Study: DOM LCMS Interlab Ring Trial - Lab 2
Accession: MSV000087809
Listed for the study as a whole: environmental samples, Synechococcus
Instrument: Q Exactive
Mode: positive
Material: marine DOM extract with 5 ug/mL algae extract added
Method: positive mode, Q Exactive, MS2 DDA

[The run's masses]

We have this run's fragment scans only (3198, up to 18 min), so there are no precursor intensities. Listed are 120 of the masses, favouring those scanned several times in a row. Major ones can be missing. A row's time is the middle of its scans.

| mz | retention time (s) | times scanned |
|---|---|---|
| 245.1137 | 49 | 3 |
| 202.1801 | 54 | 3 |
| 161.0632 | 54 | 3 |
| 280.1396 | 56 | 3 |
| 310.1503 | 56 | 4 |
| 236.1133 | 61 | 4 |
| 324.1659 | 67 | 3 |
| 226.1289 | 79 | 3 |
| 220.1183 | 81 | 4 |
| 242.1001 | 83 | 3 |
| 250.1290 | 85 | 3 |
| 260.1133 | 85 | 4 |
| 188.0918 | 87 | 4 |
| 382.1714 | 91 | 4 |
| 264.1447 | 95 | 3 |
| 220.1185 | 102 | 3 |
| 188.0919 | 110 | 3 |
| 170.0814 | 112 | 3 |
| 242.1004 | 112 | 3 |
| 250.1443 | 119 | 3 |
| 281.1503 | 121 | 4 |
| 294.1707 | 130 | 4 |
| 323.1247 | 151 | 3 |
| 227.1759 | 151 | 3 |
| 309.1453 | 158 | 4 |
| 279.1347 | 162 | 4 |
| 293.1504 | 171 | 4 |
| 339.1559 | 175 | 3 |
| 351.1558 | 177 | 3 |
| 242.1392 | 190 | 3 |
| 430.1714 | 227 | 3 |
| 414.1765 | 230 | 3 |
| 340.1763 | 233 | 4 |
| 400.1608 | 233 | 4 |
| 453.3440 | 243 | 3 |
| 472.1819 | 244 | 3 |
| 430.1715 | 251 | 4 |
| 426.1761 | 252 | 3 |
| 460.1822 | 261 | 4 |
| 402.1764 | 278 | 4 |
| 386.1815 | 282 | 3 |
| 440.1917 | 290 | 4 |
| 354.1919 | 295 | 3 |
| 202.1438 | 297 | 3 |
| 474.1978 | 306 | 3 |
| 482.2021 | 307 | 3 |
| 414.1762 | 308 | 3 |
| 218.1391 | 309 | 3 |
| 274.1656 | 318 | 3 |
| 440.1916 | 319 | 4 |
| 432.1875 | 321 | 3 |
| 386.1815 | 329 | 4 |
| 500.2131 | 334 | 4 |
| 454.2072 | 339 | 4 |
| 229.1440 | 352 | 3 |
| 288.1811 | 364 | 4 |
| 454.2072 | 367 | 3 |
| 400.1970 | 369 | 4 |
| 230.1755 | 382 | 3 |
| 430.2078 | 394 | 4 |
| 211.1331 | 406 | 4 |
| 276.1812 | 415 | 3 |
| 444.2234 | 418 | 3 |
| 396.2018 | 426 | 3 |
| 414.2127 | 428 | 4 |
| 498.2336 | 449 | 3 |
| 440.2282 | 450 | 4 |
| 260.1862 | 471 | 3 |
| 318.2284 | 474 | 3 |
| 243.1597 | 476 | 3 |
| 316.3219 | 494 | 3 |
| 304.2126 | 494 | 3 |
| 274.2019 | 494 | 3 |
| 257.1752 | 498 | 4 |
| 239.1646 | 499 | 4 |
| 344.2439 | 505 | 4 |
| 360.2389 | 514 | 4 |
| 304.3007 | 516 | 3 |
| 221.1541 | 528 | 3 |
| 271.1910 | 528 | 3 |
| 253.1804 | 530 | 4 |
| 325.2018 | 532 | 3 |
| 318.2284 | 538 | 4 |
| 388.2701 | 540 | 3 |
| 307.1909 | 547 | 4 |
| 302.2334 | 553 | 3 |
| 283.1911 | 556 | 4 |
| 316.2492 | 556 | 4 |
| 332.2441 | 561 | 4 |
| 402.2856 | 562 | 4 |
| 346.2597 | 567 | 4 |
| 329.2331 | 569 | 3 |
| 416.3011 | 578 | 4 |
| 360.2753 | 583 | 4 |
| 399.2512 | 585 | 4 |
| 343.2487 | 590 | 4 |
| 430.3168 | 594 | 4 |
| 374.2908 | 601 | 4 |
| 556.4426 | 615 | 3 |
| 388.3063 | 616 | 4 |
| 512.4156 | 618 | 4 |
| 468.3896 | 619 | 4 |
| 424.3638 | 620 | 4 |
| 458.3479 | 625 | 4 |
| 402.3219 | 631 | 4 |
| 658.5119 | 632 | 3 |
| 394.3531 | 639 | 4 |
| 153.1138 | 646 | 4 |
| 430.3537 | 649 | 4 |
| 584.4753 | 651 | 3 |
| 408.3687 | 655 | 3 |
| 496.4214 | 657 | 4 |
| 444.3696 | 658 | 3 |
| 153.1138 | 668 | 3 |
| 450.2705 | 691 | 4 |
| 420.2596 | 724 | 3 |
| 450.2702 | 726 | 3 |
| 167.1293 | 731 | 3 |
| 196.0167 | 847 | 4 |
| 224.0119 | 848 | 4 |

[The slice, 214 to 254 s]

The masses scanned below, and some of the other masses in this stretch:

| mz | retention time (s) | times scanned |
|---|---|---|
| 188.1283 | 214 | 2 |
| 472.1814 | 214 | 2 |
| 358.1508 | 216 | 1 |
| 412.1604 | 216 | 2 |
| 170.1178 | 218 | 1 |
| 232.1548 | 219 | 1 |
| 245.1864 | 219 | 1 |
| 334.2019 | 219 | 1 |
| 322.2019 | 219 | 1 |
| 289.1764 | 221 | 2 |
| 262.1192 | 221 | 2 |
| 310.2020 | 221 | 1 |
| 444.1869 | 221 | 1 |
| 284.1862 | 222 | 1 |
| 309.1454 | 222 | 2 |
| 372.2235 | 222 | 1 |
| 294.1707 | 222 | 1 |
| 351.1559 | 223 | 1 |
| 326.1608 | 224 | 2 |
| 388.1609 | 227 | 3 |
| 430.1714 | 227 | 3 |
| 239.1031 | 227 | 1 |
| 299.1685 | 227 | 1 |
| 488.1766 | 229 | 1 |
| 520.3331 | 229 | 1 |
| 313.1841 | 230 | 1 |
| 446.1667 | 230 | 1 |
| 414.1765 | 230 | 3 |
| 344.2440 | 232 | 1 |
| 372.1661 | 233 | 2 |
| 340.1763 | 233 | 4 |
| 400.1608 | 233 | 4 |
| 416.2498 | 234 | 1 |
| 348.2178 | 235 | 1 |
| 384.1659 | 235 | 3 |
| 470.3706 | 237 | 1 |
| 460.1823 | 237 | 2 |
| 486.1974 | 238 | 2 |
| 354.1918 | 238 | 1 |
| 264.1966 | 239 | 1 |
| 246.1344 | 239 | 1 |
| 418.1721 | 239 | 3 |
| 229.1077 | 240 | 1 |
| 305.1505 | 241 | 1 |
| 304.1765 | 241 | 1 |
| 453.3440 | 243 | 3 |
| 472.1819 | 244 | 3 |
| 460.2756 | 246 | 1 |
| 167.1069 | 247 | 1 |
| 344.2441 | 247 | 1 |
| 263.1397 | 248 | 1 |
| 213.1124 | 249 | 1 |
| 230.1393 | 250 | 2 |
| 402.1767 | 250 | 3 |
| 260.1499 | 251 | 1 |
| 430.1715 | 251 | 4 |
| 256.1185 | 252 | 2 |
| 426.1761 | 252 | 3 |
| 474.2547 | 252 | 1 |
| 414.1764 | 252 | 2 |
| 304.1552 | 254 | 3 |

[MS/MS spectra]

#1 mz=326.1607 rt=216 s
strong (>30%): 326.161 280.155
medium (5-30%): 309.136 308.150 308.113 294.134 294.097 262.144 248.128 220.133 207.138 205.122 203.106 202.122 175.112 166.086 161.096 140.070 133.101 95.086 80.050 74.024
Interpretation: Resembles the [M+H]+ spectrum of 3-Pyrrolidineacetic acid, 2-carboxy-4-[(1Z,3E,5R)-5-carboxy-1-methyl-1,3-hexadien-1-yl]-, (2S,3S,4S)- (CC(=CC=CC(C)C(=O)O)C1CNC(C(=O)O)C1CC(=O)O, m/z 312.1442); the precursor differs by +CH2. That gives C16H23NO6 ([M+H]+). The formula is firmer than the structure.
Fragment ions: 80.050 C5H6N+; 95.086 C7H11+; 133.101 C10H13+; 140.070 C7H10NO2+; 161.096 C11H13O+; 166.086 C9H12NO2+; 175.112 C12H15O+; 202.122 C13H16NO+; 203.106 C13H15O2+; 205.122 C13H17O2+; 207.138 C13H19O2+; 220.133 C13H18NO2+; 248.128 C14H18NO3+ (loss of C2H6O3); 262.144 C15H20NO3+ (loss of CH2O2 + H2O); 280.155 C15H22NO4+ (loss of CH2O2); 294.134 C15H20NO5+ (loss of CH4O); 308.150 C16H22NO5+ (loss of H2O); 326.161 precursor

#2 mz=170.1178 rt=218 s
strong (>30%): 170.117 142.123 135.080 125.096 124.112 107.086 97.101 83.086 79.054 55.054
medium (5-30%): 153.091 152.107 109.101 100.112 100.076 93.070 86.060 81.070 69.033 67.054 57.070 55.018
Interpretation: Composition C9H16NO2+; not identified further.
Fragment ions: 55.018 C3H3O+; 55.054 C4H7+; 57.070 C4H9+; 67.054 C5H7+; 69.033 C4H5O+; 79.054 C6H7+ (loss of C3H9NO2); 81.070 C6H9+ (loss of C3H7NO2); 83.086 C6H11+ (loss of C3H5NO2); 86.060 C4H8NO+ (loss of C5H8O); 93.070 C7H9+ (loss of C2H7NO2); 97.101 C7H13+ (loss of C2H3NO2); 100.076 C5H10NO+ (loss of C4H6O); 100.112 C6H14N+ (loss of C3H2O2); 107.086 C8H11+ (loss of CH5NO2); 109.101 C8H13+ (loss of CH3NO2); 124.112 C8H14N+ (loss of CH2O2); 125.096 C8H13O+ (loss of CH3NO); 135.080 C9H11O+ (loss of H2O + NH3); 142.123 C8H16NO+ (loss of CO); 152.107 C9H14NO+ (loss of H2O); 153.091 C9H13O2+ (loss of NH3); 170.117 precursor

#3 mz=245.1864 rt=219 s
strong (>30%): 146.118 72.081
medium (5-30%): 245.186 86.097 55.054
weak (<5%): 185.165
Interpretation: C12H25N2O3+; most likely C12H24N2O3 as [M+H]+. No structure assigned. Class: Carboxylic acids and derivatives.
Fragment ions: 55.054 C4H7+; 72.081 C4H10N+; 86.097 C5H12N+; 146.118 C7H16NO2+ (loss of C5H9NO); 245.186 precursor

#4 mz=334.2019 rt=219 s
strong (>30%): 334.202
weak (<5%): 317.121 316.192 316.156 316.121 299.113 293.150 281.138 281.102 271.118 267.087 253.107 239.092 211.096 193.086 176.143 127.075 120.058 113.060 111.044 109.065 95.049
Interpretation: C19H28NO4+; most likely C19H27NO4 as [M+H]+. No structure assigned. This scan alone may not settle the call.
Candidates for C19H27NO4 [M+H]+, with the chance of each: Drotebanol, COc1ccc2c(c1OC)C13CCN(C)C(C2)C1(O)CCC(O)C3 (0.37); something else (0.63)
Fragment ions: 95.049 C6H7O+; 109.065 C7H9O+; 111.044 C6H7O2+; 113.060 C6H9O2+; 120.058 C8H8O+•; 127.075 C7H11O2+; 176.143 C12H18N+; 193.086 C11H13O3+; 211.096 C11H15O4+; 316.192 C19H26NO3+ (loss of H2O); 334.202 precursor

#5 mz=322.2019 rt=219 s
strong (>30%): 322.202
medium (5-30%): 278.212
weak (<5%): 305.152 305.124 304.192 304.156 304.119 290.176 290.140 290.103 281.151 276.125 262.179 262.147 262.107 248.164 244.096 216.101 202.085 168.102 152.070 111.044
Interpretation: Ion formula probably C18H28NO4+. This scan alone may not settle the call.

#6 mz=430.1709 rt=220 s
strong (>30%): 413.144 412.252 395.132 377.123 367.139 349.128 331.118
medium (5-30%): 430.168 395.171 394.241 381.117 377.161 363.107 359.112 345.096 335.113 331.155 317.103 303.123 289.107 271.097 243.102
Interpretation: C19H28NO10+; most likely C19H24O10 as [M+NH4]+. No structure assigned.
Fragment ions: 271.097 C16H15O4+; 289.107 C16H17O5+; 303.123 C17H19O5+; 317.103 C17H17O6+; 331.118 C18H19O6+; 335.113 C17H19O7+; 345.096 C18H17O7+; 349.128 C18H21O7+; 359.112 C19H19O7+; 363.107 C18H19O8+; 367.139 C18H23O8+ (loss of CH5NO2); 377.123 C19H21O8+ (loss of 2 H2O + NH3); 381.117 C18H21O9+; 413.144 C19H25O10+ (loss of NH3); 430.168 precursor

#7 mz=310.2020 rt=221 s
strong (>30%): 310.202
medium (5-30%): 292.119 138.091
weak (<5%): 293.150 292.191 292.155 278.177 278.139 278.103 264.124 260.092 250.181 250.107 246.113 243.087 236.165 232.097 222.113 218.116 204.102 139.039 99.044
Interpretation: Ion formula probably C17H28NO4+.

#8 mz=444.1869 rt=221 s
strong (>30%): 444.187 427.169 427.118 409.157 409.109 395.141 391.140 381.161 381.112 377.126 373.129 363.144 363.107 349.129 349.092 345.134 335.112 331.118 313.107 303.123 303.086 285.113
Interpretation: C20H30NO10+; most likely C20H26O10 as [M+NH4]+. No structure assigned.
Fragment ions: 285.113 C17H17O4+; 303.123 C17H19O5+; 313.107 C18H17O5+; 331.118 C18H19O6+; 335.112 C17H19O7+; 345.134 C19H21O6+; 349.092 C17H17O8+; 349.129 C18H21O7+; 363.107 C18H19O8+; 363.144 C19H23O7+; 373.129 C20H21O7+; 391.140 C20H23O8+ (loss of 2 H2O + NH3); 444.187 precursor

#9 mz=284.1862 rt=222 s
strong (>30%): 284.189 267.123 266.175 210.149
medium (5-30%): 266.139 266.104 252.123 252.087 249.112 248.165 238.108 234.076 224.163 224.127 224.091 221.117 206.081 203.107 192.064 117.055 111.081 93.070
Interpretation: Neutral losses: H2O to 266.175, 2 H2O to 248.165. Fragments with one fitting formula: 117.055 C5H9O3+, 111.081 C7H11O+, 93.070 C7H9+.

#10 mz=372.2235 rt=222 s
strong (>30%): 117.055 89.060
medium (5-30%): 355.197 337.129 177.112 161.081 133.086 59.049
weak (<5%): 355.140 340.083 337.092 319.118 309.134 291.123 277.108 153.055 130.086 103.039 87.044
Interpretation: [M+NH4]+ of C15H30O9, probably COC(=O)COCCOCCOCCOCCOCCOCCO. Class: Carboxylic acids and derivatives.
Candidates for C15H30O9 [M+NH4]+, with the chance of each: COC(=O)COCCOCCOCCOCCOCCOCCO (0.71); O=C(O)CCOCCOCCOCCOCCOCCOCCO (0.05); something else (0.24)
Fragment ions: 59.049 C3H7O+; 89.060 C4H9O2+; 117.055 C5H9O3+; 133.086 C6H13O3+; 161.081 C7H13O4+; 177.112 C8H17O4+; 355.197 C15H31O9+ (loss of NH3)

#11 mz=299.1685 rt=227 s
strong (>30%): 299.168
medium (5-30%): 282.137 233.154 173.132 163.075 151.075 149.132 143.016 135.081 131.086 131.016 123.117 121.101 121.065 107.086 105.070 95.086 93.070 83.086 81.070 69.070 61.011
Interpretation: Ion formula probably C16H27O3S+. This scan alone may not settle the call.
Fragment ions: 61.011 C2H5S+; 69.070 C5H9+; 81.070 C6H9+; 83.086 C6H11+; 93.070 C7H9+; 95.086 C7H11+; 105.070 C8H9+; 107.086 C8H11+; 121.065 C8H9O+; 121.101 C9H13+; 123.117 C9H15+; 131.016 C5H7O2S+; 131.086 C10H11+; 135.081 C9H11O+; 143.016 C6H7O2S+; 149.132 C11H17+; 151.075 C9H11O2+; 163.075 C10H11O2+; 173.132 C13H17+; 233.154 C15H21O2+; 299.168 precursor

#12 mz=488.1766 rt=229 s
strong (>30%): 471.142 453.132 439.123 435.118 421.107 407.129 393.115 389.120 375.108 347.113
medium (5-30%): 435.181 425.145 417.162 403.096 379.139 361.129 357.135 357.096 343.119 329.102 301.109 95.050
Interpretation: Composition C21H30NO12+; not identified further.

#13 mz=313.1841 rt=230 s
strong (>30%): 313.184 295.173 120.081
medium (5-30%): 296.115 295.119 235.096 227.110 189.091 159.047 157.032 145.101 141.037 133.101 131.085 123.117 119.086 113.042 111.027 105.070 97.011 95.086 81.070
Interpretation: Neutral losses: H2O to 295.173. Fragments with one fitting formula: 133.101 C10H13+, 123.117 C9H15+, 119.086 C9H11+, 105.070 C8H9+, 95.086 C7H11+, 81.070 C6H9+.

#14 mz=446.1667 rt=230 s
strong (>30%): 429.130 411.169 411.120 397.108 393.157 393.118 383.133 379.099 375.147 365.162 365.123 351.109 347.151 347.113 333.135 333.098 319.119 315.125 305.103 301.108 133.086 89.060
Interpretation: Ion formula probably C19H28NO11+.
Fragment ions: 89.060 C4H9O2+; 133.086 C6H13O3+; 301.108 C17H17O5+; 305.103 C16H17O6+; 319.119 C17H19O6+; 333.098 C17H17O7+; 333.135 C18H21O6+; 347.113 C18H19O7+; 351.109 C17H19O8+; 365.123 C18H21O8+; 383.133 C18H23O9+ (loss of CH5NO2); 393.118 C19H21O9+ (loss of 2 H2O + NH3)

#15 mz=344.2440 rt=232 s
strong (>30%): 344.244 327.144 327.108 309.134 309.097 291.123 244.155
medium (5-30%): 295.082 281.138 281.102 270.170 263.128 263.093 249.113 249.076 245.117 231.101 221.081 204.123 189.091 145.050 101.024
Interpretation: Ion formula probably C18H34NO5+.

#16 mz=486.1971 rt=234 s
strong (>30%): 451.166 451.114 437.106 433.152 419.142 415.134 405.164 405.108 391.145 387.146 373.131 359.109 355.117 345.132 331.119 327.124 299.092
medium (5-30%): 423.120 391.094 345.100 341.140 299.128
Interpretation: Composition C22H32NO11+; not identified further.

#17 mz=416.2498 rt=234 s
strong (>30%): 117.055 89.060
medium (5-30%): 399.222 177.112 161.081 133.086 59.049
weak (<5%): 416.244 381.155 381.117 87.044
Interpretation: [M+NH4]+ of C17H34O10; a weak lead is COC(=O)COCCOCCOCCOCCOCCOCCOCCO or something close to it. Class: Carboxylic acids and derivatives.
Candidates for C17H34O10 [M+NH4]+, with the chance of each: COC(=O)COCCOCCOCCOCCOCCOCCOCCO (0.38); something else (0.62)
Fragment ions: 59.049 C3H7O+; 89.060 C4H9O2+; 117.055 C5H9O3+; 133.086 C6H13O3+; 161.081 C7H13O4+; 177.112 C8H17O4+; 399.222 C17H35O10+ (loss of NH3)

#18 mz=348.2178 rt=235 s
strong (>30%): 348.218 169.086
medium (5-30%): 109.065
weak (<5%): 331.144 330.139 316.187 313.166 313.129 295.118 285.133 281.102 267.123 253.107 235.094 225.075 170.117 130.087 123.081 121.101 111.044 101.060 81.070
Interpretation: Ion formula probably C20H30NO4+.
Fragment ions: 101.060 C5H9O2+; 109.065 C7H9O+; 111.044 C6H7O2+; 130.087 C6H12NO2+; 169.086 C9H13O3+; 170.117 C9H16NO2+; 348.218 precursor

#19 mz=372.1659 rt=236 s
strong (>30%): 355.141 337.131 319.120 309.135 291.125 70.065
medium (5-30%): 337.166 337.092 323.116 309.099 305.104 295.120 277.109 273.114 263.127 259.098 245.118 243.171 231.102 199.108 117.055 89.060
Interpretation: Ion formula probably C17H26NO8+. Another ion of the same compound would help confirm this.

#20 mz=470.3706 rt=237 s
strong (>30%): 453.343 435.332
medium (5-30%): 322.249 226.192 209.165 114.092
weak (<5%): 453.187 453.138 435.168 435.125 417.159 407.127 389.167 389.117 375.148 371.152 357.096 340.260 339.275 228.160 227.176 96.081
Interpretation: [M+NH4]+ of C24H44N4O4; a weak lead is O=C1CCCCCNC(=O)CCCCCNC(=O)CCCCCNC(=O)CCCCCN1 or something close to it.
Candidates for C24H44N4O4 [M+NH4]+, with the chance of each: O=C1CCCCCNC(=O)CCCCCNC(=O)CCCCCNC(=O)CCCCCN1 (0.27); something else (0.73)
Fragment ions: 114.092 C6H12NO+; 209.165 C12H21N2O+; 226.192 C12H24N3O+; 228.160 C12H22NO3+; 322.249 C18H32N3O2+; 435.332 C24H43N4O3+ (loss of H2O + NH3); 453.343 C24H45N4O4+ (loss of NH3)

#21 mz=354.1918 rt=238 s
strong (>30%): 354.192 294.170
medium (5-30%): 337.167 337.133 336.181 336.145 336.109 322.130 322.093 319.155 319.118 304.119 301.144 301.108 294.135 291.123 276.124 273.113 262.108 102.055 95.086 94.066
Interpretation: Ion formula probably C18H28NO6+.
Fragment ions: 94.066 C6H8N+; 95.086 C7H11+; 102.055 C4H8NO2+; 273.113 C16H17O4+; 276.124 C15H18NO4+; 291.123 C16H19O5+; 294.135 C15H20NO5+ (loss of C3H8O); 294.170 C16H24NO4+ (loss of C2H4O2); 301.144 C18H21O4+ (loss of 2 H2O + NH3); 319.155 C18H23O5+ (loss of H2O + NH3); 336.181 C18H26NO5+ (loss of H2O); 354.192 precursor

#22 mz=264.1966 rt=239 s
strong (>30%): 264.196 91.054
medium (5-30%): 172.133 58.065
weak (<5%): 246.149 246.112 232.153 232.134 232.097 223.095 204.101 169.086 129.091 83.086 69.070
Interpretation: C16H26NO2+; most likely C16H26NO2 as [M]+. No structure assigned.
Candidates, with the chance of each: COC(=O)CCCCC[N+](C)(C)Cc1ccccc1 as [M]+ (in silico) (0.21); methyl 6-[benzyl(ethyl)amino]hexanoate, CCN(CCCCCC(=O)OC)Cc1ccccc1 as [M+H]+ (0.09); something else (0.70)
Fragment ions: 58.065 C3H8N+; 69.070 C5H9+; 91.054 C7H7+; 129.091 C7H13O2+; 172.133 C9H18NO2+ (loss of C7H8); 264.196 precursor

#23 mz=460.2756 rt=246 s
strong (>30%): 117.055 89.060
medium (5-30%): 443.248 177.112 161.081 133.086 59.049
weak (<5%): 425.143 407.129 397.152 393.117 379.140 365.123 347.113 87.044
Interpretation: [M+NH4]+ of C19H38O11, probably COC(=O)COCCOCCOCCOCCOCCOCCOCCOCCO. Class: Carboxylic acids and derivatives.
Candidates for C19H38O11 [M+NH4]+, with the chance of each: COC(=O)COCCOCCOCCOCCOCCOCCOCCOCCO (0.72); O=C(O)CCOCCOCCOCCOCCOCCOCCOCCOCCO (0.05); something else (0.23)
Fragment ions: 59.049 C3H7O+; 89.060 C4H9O2+; 117.055 C5H9O3+; 133.086 C6H13O3+; 161.081 C7H13O4+; 177.112 C8H17O4+; 443.248 C19H39O11+ (loss of NH3)

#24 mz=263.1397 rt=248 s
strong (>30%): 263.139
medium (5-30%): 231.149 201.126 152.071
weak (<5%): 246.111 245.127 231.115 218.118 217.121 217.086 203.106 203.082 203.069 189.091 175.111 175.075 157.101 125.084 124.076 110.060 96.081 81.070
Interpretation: Neutral losses: CH3NO to 218.118. Fragments with one fitting formula: 157.101 C12H13+, 152.071 C8H10NO2+, 124.076 C7H10NO+, 110.060 C6H8NO+, 96.081 C6H10N+, 81.070 C6H9+.

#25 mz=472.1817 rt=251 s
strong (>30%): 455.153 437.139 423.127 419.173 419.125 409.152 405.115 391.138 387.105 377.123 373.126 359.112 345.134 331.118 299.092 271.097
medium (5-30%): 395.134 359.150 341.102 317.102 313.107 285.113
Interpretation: C21H30NO11+; most likely C21H26O11 as [M+NH4]+. No structure assigned. This scan alone may not settle the call.
Fragment ions: 313.107 C18H17O5+; 331.118 C18H19O6+; 341.102 C19H17O6+; 345.134 C19H21O6+; 359.112 C19H19O7+; 359.150 C20H23O6+; 377.123 C19H21O8+; 391.138 C20H23O8+; 395.134 C19H23O9+ (loss of C2H7NO2)

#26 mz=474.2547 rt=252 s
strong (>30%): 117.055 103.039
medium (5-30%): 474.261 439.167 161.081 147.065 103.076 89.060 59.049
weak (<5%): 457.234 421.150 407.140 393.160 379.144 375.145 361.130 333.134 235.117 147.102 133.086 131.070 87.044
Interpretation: [M+NH4]+ of C19H36O12; best candidate, uncertain: COC(=O)COCCOCCOCCOCCOCCOCCOCCOCC(=O)O. Class: Carboxylic acids and derivatives.
Candidates for C19H36O12 [M+NH4]+, with the chance of each: COC(=O)COCCOCCOCCOCCOCCOCCOCCOCC(=O)O (0.70); something else (0.30)
Fragment ions: 59.049 C3H7O+; 87.044 C4H7O2+; 89.060 C4H9O2+; 103.039 C4H7O3+; 103.076 C5H11O2+; 117.055 C5H9O3+; 133.086 C6H13O3+; 147.065 C6H11O4+; 161.081 C7H13O4+

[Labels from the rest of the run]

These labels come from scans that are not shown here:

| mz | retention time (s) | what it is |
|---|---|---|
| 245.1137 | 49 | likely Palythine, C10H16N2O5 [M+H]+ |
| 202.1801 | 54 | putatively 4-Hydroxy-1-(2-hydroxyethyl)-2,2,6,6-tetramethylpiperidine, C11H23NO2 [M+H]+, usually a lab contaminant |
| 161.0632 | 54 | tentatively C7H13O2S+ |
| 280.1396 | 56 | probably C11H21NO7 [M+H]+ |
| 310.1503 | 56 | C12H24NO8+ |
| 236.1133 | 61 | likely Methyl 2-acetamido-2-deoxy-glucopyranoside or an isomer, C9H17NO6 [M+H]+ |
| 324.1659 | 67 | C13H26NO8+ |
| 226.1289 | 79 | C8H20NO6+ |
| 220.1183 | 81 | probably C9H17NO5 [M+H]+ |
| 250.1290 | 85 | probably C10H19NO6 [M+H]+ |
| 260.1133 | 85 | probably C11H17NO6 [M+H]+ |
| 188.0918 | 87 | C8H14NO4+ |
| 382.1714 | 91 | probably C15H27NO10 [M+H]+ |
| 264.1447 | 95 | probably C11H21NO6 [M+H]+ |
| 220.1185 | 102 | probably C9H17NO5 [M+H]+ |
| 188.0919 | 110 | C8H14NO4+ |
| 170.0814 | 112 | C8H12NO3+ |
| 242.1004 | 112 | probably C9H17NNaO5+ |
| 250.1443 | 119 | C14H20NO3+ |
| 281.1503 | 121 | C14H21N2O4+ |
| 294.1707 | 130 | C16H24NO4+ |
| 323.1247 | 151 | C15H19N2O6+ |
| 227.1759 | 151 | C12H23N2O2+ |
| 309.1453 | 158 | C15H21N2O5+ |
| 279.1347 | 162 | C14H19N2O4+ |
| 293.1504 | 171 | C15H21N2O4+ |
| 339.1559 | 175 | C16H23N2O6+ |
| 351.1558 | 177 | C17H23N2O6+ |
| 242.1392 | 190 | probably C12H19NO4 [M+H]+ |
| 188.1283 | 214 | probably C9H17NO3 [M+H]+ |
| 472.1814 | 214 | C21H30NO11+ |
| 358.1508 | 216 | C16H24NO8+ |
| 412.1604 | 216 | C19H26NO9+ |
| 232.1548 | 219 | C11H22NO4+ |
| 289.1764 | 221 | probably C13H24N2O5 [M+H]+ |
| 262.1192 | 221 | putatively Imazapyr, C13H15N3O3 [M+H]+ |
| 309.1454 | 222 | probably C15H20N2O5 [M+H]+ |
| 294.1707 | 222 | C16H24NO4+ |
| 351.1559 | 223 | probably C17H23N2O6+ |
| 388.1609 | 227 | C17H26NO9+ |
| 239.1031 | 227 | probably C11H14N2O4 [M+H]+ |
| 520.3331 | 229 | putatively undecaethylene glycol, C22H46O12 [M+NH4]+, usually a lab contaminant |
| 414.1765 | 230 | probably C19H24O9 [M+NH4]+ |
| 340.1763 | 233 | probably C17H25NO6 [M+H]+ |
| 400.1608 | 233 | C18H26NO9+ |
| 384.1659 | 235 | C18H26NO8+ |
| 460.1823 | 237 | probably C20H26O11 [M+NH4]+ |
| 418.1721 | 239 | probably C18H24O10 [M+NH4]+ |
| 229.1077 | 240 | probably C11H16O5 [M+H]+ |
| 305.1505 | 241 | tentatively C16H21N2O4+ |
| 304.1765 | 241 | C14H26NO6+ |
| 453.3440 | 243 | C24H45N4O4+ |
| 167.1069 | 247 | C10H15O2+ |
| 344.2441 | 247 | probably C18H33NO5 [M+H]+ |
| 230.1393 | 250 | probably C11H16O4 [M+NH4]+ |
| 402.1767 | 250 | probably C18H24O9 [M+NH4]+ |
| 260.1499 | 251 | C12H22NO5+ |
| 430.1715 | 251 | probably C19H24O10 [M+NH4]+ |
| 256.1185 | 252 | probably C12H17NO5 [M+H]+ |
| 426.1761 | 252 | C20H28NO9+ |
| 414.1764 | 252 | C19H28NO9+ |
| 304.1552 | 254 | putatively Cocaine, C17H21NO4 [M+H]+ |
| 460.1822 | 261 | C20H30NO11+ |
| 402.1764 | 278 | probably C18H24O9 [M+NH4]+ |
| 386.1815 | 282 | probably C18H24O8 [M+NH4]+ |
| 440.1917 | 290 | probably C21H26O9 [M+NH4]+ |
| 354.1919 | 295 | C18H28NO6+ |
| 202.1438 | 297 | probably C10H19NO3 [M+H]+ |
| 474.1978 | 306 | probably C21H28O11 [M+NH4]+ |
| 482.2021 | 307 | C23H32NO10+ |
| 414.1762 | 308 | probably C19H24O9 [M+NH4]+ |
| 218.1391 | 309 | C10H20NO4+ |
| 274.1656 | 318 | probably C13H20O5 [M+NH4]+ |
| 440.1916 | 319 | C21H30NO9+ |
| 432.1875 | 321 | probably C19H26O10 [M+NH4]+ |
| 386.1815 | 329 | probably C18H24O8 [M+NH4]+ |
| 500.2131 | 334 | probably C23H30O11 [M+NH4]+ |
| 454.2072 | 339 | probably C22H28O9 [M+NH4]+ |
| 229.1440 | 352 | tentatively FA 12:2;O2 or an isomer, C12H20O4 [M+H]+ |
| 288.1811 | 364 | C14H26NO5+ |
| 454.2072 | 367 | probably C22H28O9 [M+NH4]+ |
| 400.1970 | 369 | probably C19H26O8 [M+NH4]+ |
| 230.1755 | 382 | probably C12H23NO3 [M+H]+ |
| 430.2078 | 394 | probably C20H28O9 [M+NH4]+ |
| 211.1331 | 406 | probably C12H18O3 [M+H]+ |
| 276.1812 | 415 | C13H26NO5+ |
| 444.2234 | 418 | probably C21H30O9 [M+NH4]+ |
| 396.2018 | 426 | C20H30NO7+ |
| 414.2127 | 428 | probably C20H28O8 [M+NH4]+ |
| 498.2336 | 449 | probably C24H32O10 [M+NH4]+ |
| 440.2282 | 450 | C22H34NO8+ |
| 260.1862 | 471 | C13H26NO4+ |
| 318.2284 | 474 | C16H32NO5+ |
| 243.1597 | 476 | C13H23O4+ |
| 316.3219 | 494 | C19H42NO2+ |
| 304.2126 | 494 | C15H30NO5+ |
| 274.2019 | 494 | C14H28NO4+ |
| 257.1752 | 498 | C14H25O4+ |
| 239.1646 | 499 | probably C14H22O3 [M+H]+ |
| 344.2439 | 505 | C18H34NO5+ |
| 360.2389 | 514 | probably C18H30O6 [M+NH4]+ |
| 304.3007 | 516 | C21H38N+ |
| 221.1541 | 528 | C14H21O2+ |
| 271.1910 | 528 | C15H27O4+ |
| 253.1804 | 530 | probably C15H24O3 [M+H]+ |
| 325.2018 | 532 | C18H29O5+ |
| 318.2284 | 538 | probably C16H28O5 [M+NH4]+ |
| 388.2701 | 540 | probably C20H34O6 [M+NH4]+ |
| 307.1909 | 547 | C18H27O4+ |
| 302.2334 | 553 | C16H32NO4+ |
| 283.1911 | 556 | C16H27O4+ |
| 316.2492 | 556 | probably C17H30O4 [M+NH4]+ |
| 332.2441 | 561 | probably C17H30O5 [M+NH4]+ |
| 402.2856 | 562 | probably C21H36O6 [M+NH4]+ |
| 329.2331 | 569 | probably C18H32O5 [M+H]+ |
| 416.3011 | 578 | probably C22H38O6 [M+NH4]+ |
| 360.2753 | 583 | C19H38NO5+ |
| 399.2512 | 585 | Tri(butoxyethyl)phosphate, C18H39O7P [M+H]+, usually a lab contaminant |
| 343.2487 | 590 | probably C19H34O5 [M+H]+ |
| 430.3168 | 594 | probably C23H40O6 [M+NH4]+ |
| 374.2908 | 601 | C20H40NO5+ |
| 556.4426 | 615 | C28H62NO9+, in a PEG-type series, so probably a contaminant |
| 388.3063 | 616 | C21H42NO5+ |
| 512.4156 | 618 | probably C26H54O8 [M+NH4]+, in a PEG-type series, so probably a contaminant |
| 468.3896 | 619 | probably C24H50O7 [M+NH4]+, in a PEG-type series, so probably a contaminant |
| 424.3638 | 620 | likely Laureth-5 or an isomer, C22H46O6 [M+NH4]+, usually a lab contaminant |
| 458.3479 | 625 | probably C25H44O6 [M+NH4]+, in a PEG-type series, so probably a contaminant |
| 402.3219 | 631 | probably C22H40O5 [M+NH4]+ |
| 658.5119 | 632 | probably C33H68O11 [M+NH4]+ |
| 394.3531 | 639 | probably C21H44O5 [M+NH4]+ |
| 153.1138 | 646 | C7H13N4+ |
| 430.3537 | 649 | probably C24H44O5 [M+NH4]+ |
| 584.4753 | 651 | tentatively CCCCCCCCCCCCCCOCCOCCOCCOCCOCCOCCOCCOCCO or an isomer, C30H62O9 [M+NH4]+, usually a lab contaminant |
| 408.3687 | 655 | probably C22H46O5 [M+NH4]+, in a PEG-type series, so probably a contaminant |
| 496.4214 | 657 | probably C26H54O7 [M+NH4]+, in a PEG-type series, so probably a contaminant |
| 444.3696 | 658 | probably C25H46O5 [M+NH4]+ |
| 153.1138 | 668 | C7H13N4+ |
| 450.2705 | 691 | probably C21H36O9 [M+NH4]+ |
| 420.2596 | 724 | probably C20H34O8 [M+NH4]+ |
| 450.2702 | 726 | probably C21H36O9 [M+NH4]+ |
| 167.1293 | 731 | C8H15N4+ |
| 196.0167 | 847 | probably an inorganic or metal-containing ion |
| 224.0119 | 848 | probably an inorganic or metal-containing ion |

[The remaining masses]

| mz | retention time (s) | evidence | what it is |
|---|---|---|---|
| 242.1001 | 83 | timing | probably [M+Na]+ of the molecule that gives 220.1183 (C9H17NO5) |
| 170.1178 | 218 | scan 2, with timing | probably [M+H-H2O]+ of the molecule that gives 188.1283 (C9H17NO3) |
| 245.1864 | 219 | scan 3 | probably C12H24N2O3 [M+H]+ |
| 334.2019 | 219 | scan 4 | probably C19H27NO4 [M+H]+ |
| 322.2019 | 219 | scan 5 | tentatively C18H28NO4+ |
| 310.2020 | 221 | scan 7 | tentatively C17H28NO4+ |
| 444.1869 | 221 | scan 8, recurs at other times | probably C20H26O10 [M+NH4]+ (perhaps background, or a peak's tail) |
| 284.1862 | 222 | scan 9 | unknown |
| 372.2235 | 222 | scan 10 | likely COC(=O)COCCOCCOCCOCCOCCOCCO, C15H30O9 [M+NH4]+, usually a lab contaminant |
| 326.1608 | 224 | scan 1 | probably C16H23NO6 [M+H]+ |
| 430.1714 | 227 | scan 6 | probably C19H24O10 [M+NH4]+ |
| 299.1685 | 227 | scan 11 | tentatively C16H27O3S+ |
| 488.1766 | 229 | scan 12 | probably C21H30NO12+ |
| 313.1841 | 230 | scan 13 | unknown |
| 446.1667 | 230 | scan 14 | tentatively C19H28NO11+ |
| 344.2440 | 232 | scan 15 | tentatively C18H34NO5+ |
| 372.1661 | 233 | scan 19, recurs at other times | tentatively C17H26NO8+ (perhaps background, or a peak's tail) |
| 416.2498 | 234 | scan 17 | tentatively COC(=O)COCCOCCOCCOCCOCCOCCOCCO or an isomer, C17H34O10 [M+NH4]+, usually a lab contaminant |
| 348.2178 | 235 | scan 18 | tentatively C20H30NO4+ |
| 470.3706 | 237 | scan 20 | tentatively O=C1CCCCCNC(=O)CCCCCNC(=O)CCCCCNC(=O)CCCCCN1 or an isomer, C24H44N4O4 [M+NH4]+, usually a lab contaminant |
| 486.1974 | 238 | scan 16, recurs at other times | probably C22H32NO11+ (perhaps background, or a peak's tail) |
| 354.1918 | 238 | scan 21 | tentatively C18H28NO6+ |
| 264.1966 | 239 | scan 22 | probably C16H26NO2 [M]+ |
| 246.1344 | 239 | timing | probably [M+NH4]+ of the molecule that gives 229.1077 (C11H16O5) |
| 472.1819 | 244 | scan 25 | probably C21H26O11 [M+NH4]+ |
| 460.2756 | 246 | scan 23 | likely COC(=O)COCCOCCOCCOCCOCCOCCOCCOCCO, C19H38O11 [M+NH4]+, usually a lab contaminant |
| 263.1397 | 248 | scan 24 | unknown |
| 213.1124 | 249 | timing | probably [M+H]+ of the molecule that gives 230.1393 (C11H16O4) |
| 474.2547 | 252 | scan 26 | tentatively COC(=O)COCCOCCOCCOCCOCCOCCOCCOCC(=O)O, C19H36O12 [M+NH4]+, usually a lab contaminant |
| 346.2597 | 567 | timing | probably [M+NH4]+ of the molecule that gives 329.2331 (C18H32O5) |

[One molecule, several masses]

- At 81 s, 2 masses probably come from one molecule, C9H17NO5: 220.1183 [M+H]+ and 242.1001 [M+Na]+.
- At 214 s, 2 masses probably come from one molecule, C9H17NO3: 188.1283 [M+H]+ and 170.1178 [M+H-H2O]+.
- At 240 s, 2 masses probably come from one molecule, C11H16O5: 229.1077 [M+H]+ and 246.1344 [M+NH4]+.
- At 250 s, 2 masses probably come from one molecule, C11H16O4: 230.1393 [M+NH4]+ and 213.1124 [M+H]+.
- At 569 s, 2 masses probably come from one molecule, C18H32O5: 329.2331 [M+H]+ and 346.2597 [M+NH4]+.